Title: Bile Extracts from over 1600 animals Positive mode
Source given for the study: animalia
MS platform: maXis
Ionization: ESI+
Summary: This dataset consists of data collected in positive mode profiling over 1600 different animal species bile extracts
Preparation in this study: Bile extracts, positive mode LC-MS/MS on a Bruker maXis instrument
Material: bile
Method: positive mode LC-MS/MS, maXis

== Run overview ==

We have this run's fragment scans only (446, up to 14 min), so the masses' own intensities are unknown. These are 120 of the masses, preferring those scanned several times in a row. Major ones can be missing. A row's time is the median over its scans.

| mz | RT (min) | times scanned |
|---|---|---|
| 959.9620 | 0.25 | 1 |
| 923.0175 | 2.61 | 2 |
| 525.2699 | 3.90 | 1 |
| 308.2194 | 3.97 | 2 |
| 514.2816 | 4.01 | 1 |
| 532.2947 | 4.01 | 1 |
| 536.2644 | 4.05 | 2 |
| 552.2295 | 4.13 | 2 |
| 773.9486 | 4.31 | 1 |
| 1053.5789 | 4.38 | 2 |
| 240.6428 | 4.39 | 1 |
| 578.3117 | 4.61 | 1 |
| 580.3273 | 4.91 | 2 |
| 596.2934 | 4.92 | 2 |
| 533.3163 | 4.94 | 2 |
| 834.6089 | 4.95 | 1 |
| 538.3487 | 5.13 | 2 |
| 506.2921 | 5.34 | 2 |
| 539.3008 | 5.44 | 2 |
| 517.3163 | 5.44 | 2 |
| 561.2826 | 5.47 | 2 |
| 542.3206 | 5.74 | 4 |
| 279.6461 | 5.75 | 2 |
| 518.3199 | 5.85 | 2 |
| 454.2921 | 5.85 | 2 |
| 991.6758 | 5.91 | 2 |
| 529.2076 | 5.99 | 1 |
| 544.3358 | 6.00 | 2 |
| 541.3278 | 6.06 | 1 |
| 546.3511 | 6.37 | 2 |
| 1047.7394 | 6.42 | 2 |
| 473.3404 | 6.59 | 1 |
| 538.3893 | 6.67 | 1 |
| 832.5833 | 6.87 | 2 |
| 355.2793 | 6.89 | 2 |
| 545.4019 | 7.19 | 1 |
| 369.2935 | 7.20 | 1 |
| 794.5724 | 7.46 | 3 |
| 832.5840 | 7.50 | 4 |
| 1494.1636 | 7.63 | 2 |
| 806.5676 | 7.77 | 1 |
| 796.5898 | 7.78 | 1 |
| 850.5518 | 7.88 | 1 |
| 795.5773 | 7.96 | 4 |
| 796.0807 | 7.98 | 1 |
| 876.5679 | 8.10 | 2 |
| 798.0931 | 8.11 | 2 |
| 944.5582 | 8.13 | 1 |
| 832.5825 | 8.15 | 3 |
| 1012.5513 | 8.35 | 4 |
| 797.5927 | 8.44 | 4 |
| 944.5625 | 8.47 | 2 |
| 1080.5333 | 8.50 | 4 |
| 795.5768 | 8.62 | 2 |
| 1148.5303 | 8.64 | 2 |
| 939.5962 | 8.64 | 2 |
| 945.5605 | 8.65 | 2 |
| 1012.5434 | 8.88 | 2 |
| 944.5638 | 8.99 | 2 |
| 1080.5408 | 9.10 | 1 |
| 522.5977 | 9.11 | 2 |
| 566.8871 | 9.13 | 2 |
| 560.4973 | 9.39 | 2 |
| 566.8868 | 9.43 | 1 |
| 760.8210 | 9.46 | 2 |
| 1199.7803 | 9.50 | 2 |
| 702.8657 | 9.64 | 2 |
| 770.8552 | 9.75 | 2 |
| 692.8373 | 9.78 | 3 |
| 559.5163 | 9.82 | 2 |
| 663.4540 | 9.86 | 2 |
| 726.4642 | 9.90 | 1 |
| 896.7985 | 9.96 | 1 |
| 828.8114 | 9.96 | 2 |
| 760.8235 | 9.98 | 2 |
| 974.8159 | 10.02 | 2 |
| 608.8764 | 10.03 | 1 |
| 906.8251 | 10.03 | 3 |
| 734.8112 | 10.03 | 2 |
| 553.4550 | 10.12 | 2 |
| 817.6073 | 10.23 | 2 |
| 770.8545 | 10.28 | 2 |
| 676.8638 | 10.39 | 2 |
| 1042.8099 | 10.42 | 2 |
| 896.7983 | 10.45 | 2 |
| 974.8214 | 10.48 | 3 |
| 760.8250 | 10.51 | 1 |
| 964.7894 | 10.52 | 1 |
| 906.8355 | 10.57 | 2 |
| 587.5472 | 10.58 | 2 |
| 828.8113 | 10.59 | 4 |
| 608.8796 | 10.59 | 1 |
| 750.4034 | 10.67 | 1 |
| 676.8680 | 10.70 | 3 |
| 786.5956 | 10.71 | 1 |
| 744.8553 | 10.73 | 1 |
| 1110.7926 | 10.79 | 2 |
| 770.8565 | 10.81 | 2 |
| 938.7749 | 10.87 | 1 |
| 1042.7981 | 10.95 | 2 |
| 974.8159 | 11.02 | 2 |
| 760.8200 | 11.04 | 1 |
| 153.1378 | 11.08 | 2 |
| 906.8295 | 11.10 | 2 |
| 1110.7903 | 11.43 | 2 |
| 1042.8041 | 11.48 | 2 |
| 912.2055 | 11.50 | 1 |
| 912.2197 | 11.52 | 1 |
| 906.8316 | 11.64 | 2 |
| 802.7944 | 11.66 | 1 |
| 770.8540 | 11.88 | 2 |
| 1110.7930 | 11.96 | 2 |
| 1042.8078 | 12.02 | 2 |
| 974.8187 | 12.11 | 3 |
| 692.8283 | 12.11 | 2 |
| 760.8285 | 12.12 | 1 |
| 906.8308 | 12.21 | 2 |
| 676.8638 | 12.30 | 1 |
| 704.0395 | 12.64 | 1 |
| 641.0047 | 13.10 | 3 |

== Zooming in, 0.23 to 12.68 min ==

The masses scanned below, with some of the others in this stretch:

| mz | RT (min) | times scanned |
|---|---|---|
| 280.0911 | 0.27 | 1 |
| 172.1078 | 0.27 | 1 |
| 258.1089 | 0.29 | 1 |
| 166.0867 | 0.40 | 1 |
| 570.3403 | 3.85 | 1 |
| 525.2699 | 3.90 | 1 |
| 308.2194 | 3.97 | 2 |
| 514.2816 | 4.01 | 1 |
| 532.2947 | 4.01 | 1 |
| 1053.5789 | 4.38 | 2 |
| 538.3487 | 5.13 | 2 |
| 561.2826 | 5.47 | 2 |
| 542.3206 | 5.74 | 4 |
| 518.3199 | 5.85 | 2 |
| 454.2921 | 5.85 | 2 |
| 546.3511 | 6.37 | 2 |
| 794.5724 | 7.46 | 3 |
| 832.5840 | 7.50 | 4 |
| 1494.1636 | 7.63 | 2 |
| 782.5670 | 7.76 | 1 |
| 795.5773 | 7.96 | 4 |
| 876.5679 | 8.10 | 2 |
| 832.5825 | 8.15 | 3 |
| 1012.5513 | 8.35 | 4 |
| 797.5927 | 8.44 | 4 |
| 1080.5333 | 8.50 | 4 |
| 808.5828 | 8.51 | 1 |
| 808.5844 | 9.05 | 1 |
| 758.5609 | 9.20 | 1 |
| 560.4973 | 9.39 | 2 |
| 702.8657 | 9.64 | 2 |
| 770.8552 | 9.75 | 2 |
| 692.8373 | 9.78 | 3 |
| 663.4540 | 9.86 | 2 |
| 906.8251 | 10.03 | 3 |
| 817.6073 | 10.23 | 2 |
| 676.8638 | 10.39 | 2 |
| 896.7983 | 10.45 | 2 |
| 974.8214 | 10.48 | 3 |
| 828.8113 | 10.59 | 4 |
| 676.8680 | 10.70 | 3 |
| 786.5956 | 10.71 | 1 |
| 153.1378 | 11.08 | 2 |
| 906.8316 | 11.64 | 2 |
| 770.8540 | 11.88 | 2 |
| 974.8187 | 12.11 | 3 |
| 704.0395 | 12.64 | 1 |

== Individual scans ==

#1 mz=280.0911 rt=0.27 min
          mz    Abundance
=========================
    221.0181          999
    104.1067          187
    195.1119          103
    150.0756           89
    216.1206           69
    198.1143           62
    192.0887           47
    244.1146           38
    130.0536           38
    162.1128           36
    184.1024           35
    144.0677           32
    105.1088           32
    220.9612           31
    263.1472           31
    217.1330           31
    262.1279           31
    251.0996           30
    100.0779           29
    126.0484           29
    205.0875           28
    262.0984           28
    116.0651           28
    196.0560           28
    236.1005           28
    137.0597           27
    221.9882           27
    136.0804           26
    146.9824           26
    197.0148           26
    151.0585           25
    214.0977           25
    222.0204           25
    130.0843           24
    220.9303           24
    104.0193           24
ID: Tentatively Glycero-3-phosphocholine, C[N+](C)(C)CCOP(=O)([O-])OCC(O)CO (C8H20NO6P, [M+Na]+). Estimated probability 0.58.
Peaks: 104.1067 = C5H14NO+ | 221.0181 = C5H11NaO6P+ (C3H9N lost)
Possible structures for C8H20NO6P [M+Na]+ (probability): Glycero-3-phosphocholine, C[N+](C)(C)CCOP(=O)([O-])OCC(O)CO: 0.58 | beta-glycerylphosphocholine, C[N+](C)(C)CCOP(=O)([O-])OC(CO)CO: 0.19 | none of these: 0.23

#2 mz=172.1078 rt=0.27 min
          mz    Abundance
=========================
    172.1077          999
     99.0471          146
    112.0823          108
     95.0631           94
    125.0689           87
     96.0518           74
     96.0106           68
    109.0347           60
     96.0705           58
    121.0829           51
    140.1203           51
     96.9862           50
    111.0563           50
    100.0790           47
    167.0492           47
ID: Ion formula probably C7H14N3O2+. This ion alone may not settle the call.

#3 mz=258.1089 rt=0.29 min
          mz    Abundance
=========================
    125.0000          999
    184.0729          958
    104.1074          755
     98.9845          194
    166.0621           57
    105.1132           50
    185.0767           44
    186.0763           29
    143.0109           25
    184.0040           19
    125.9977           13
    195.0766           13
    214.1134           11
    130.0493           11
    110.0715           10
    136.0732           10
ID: Appears at about the same time as scan 1, and together they fit one molecule, C8H20NO6P, as [M+Na]+ there and [M+H]+ here. Putatively Glycero-3-phosphocholine (C8H20NO6P, [M+H]+): C[N+](C)(C)CCOP(=O)([O-])OCC(O)CO. (Lipids and lipid-like molecules / Glycerophospholipids).
Peaks: 98.9845 = H4O4P+ | 104.1074 = C5H14NO+ choline | 125.0000 = C2H6O4P+ | 166.0621 = C5H13NO3P+ (C3H8O3 lost) | 184.0729 = C5H15NO4P+ phosphocholine head group

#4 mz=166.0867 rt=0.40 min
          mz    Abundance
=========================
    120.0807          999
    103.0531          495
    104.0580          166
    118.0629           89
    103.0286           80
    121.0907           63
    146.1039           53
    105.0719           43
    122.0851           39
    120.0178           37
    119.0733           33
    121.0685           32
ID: Ion formula probably C9H12NO2+. This scan alone may not settle the call. Estimated probability 0.77.
Peaks: 103.0531 = C8H7+ (CH5NO2 lost) | 120.0807 = C8H10N+ (CH2O2 lost)
Possible structures for C9H11NO2 [M+H]+ (probability): Phenylalanine, NC(Cc1ccccc1)C(=O)O: 0.16 | Atrolactamide, CC(O)(C(N)=O)c1ccccc1: 0.06 | none of these: 0.78

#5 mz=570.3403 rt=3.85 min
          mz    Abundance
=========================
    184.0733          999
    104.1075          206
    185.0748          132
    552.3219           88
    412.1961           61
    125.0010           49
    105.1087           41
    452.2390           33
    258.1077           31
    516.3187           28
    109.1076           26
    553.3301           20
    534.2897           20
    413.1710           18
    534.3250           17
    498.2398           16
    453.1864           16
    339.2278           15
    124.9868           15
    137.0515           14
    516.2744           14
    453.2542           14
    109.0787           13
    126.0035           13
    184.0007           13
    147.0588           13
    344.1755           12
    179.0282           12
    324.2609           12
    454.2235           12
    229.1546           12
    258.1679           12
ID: Tentatively the lipid LPC 18:1;O3 (C26H52NO10P, [M+H]+). Estimated probability 0.90.
Peaks: 104.1075 = C5H14NO+ | 184.0733 = C5H15NO4P+

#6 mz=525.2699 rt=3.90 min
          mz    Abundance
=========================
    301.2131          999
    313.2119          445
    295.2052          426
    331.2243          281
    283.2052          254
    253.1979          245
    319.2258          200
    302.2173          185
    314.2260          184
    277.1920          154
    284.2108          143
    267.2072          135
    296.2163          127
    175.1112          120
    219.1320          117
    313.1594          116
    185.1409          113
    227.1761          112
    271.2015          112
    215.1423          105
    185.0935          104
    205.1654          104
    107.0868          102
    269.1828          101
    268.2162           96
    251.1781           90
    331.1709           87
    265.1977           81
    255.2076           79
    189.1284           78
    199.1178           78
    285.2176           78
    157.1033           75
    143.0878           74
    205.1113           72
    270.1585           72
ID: Ion formula probably C27H41O10+. This scan alone may not settle the call. Much of the strong signal is not assigned to this ion.

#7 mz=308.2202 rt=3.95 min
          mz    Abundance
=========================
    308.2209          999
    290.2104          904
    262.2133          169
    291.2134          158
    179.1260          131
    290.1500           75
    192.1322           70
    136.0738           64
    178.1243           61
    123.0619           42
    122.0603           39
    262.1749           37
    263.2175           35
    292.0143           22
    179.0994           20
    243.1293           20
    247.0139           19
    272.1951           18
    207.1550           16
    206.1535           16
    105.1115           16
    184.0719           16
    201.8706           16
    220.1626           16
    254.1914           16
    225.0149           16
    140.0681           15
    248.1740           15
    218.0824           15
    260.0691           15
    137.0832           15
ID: Likely formula C18H29NO3 ([M+H]+, ion C18H30NO3+). This scan alone may not settle the call. Estimated probability 0.71.
Peaks: 122.0603 = C7H8NO+ | 290.2104 = C18H28NO2+ (H2O lost) | 308.2209 = C18H30NO3+ precursor
Possible structures for C18H29NO3 [M+H]+ (probability): O=C(O)CC1(CN2CC3(CCCCC3)CC2=O)CCCCC1: 0.25 | none of these: 0.75

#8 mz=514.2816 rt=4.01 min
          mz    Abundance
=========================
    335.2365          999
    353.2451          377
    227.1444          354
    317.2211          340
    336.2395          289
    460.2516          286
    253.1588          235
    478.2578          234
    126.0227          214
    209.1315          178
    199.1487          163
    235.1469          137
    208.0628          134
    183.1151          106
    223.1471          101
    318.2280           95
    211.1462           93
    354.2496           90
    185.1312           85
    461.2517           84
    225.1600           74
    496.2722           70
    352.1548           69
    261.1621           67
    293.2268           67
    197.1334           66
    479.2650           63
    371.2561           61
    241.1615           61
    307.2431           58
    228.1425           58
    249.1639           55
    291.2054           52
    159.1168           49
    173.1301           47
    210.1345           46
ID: Tentatively 7-oxo-taurodeoxycholate, CC(CCC(=O)NCCS(=O)(=O)O)C1CCC2C3C(=O)CC4CC(O)CCC4(C)C3CC(O)C12C (C26H43NO7S, [M+H]+). Estimated probability 0.70. Class: Steroids and steroid derivatives.
Peaks: 126.0227 = C2H8NO3S+ | 159.1168 = C12H15+ | 183.1151 = C14H15+ | 185.1312 = C14H17+ | 197.1334 = C15H17+ | 199.1487 = C15H19+ | 208.0628 = C7H14NO4S+ | 209.1315 = C16H17+ | 211.1462 = C16H19+ | 223.1471 = C17H19+ | 228.1425 = C12H22NOS+ | 235.1469 = C18H19+ | 241.1615 = C14H25OS+ | 249.1639 = C19H21+ | 253.1588 = C18H21O+ | 261.1621 = C20H21+ | 318.2280 = C16H32NO5+ | 335.2365 = C24H31O+ | 353.2451 = C24H33O2+ | 371.2561 = C24H35O3+ | 460.2516 = C26H38NO4S+ (3 H2O lost) | 478.2578 = C26H40NO5S+ (2 H2O lost) | 496.2722 = C26H42NO6S+ (H2O lost)
Possible structures for C26H43NO7S [M+H]+ (probability): 7-oxo-taurodeoxycholate, CC(CCC(=O)NCCS(=O)(=O)O)C1CCC2C3C(=O)CC4CC(O)CCC4(C)C3CC(O)C12C: 0.70 | none of these: 0.30

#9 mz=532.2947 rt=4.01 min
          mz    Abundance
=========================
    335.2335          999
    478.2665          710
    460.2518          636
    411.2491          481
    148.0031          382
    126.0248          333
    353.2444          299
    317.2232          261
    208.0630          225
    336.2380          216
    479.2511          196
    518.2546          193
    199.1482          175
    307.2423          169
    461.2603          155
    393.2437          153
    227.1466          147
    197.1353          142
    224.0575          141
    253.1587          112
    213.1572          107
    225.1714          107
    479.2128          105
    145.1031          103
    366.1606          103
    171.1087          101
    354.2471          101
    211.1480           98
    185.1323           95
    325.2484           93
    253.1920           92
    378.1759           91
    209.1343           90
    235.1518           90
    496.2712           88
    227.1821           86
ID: Ion formula probably C26H46NO8S+.

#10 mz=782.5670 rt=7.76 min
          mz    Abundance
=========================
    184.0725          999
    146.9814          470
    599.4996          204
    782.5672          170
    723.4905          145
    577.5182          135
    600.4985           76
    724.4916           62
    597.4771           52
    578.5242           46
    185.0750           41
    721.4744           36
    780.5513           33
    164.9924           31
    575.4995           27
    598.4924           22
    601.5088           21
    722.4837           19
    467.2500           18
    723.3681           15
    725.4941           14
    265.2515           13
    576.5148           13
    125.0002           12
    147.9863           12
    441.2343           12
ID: The ion is C42H82NNaO8P+. Estimated probability 0.97. Class: Glycerophospholipids.
Peaks: 146.9814 = C2H5NaO4P+ | 723.4905 = C39H73NaO8P+ (C3H9N lost) | 782.5672 = C42H82NNaO8P+ precursor

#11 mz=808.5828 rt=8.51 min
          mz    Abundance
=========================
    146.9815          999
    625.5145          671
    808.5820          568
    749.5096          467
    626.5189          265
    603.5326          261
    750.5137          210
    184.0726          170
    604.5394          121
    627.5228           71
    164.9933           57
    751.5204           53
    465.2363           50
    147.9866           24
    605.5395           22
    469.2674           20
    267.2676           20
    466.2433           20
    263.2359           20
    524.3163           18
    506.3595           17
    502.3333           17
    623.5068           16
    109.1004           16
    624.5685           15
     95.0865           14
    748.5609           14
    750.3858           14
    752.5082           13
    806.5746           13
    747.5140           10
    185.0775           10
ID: The ion is C44H84NNaO8P+. Estimated probability 0.95.
Peaks: 146.9815 = C2H5NaO4P+ | 465.2363 = C23H39NaO6P+ | 749.5096 = C41H75NaO8P+ (C3H9N lost) | 751.5204 = C41H77NaO8P+ (C3H7N lost)

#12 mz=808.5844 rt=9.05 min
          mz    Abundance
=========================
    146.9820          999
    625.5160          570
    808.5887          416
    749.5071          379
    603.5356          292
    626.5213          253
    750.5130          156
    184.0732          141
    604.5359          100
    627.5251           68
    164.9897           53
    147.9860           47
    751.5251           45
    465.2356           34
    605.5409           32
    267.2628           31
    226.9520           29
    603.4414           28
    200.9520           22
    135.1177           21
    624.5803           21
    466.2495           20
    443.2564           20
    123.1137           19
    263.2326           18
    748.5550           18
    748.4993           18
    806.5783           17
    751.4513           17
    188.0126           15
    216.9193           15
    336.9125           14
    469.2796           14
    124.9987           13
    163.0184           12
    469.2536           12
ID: The ion is C44H84NNaO8P+. Estimated probability 0.95. Class: Glycerophospholipids.
Peaks: 146.9820 = C2H5NaO4P+ | 749.5071 = C41H75NaO8P+ (C3H9N lost) | 751.5251 = C41H77NaO8P+ (C3H7N lost) | 808.5887 = C44H84NNaO8P+ precursor

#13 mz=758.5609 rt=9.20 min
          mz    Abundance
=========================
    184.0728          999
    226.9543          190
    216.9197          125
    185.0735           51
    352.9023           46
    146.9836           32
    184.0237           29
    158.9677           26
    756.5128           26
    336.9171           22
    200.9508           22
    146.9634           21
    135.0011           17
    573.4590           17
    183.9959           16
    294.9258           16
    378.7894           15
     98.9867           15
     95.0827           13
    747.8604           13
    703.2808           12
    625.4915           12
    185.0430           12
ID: Likely formula C42H80NO8P ([M+H]+, ion C42H81NO8P+). Estimated probability 0.95.
Peaks: 184.0728 = C5H15NO4P+

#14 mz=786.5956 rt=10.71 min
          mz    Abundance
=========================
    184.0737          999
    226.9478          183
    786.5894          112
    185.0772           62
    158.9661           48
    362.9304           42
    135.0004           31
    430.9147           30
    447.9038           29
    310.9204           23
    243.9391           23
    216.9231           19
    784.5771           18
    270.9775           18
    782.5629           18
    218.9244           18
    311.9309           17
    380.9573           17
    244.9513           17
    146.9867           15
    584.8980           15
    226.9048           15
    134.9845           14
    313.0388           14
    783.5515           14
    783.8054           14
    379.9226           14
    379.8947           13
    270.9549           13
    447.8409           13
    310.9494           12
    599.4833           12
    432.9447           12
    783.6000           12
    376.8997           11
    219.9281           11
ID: Lipid: PC 36:2 (C44H84NO8P, [M+H]+).
Peaks: 184.0737 = C5H15NO4P+

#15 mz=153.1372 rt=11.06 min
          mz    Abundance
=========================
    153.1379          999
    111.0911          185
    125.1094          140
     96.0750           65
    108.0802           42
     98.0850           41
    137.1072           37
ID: The ion is C9H17N2+. Estimated probability 0.99.
Peaks: 108.0802 = C7H10N+ (C2H7N lost) | 111.0911 = C6H11N2+ (C3H6 lost) | 137.1072 = C8H13N2+ (CH4 lost) | 153.1379 = C9H17N2+ precursor

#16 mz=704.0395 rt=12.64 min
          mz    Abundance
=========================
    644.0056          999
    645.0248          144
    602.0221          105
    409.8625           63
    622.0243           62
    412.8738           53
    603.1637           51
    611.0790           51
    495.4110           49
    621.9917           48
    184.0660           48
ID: C19H22ClF3N3O20+ fits the precursor's mass; [M+H]+ of C19H21ClF3N3O20. Structure not assigned.
Peaks: 611.0790 = C18H22F3N2O18+ (CClNO2 lost) | 645.0248 = C17H20ClF2N2O20+ (C2H2FN lost)

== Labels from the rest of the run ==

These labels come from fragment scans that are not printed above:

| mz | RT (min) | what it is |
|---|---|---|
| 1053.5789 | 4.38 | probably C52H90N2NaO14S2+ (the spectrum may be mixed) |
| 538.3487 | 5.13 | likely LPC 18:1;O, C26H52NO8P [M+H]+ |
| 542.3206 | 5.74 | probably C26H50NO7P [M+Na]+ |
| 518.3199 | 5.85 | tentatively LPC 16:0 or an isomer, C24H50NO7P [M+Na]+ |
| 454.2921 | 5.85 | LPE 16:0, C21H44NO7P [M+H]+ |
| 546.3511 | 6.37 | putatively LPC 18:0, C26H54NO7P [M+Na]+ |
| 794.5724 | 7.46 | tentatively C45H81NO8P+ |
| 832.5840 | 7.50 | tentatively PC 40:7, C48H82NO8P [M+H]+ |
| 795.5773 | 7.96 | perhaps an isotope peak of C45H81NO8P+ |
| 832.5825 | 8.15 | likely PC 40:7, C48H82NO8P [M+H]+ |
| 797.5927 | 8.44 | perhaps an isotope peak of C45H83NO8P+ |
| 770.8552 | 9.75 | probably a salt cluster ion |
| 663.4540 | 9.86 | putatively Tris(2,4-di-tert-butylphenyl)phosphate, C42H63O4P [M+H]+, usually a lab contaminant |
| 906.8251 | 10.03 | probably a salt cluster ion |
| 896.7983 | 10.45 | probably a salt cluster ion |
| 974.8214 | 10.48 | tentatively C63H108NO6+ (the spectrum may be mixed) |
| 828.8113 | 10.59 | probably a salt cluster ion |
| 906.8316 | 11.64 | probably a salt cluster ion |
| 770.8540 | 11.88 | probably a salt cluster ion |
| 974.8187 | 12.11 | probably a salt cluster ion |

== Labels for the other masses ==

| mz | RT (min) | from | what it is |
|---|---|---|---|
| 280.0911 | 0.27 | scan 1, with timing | probably [M+Na]+ of the molecule that gives 258.1089 (putatively Glycero-3-phosphocholine) |
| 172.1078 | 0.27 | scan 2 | tentatively C7H14N3O2+ |
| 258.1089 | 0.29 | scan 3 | putatively Glycero-3-phosphocholine, C8H20NO6P [M+H]+ |
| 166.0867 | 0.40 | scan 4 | tentatively C9H12NO2+ |
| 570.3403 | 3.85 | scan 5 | tentatively LPC 18:1;O3, C26H52NO10P [M+H]+ |
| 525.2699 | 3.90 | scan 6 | tentatively C27H41O10+ (the spectrum may be mixed) |
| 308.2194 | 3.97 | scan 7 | probably C18H29NO3 [M+H]+ |
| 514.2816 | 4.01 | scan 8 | tentatively 7-oxo-taurodeoxycholate, C26H43NO7S [M+H]+ |
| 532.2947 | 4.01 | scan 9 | tentatively C26H46NO8S+ |
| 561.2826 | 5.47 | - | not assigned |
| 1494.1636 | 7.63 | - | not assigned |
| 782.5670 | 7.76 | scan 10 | C42H82NNaO8P+ |
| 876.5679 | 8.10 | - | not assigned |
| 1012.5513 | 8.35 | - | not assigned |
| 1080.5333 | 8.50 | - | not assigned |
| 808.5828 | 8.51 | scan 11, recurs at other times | C44H84NNaO8P+ (perhaps background, or a peak's tail) |
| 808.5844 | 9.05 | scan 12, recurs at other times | C44H84NNaO8P+ (perhaps background, or a peak's tail) |
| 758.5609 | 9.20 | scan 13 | probably C42H80NO8P [M+H]+ |
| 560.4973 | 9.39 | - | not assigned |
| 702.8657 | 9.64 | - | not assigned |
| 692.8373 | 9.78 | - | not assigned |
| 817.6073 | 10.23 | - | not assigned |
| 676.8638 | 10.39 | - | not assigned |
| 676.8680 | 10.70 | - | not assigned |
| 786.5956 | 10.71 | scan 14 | PC 36:2, C44H84NO8P [M+H]+ |
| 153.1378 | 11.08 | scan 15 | C9H17N2+ |
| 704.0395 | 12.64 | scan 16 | probably C19H21ClF3N3O20 [M+H]+ |

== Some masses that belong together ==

- At 0.29 min, 2 masses probably come from one molecule, putatively Glycero-3-phosphocholine (C8H20NO6P): 258.1089 [M+H]+ and 280.0911 [M+Na]+.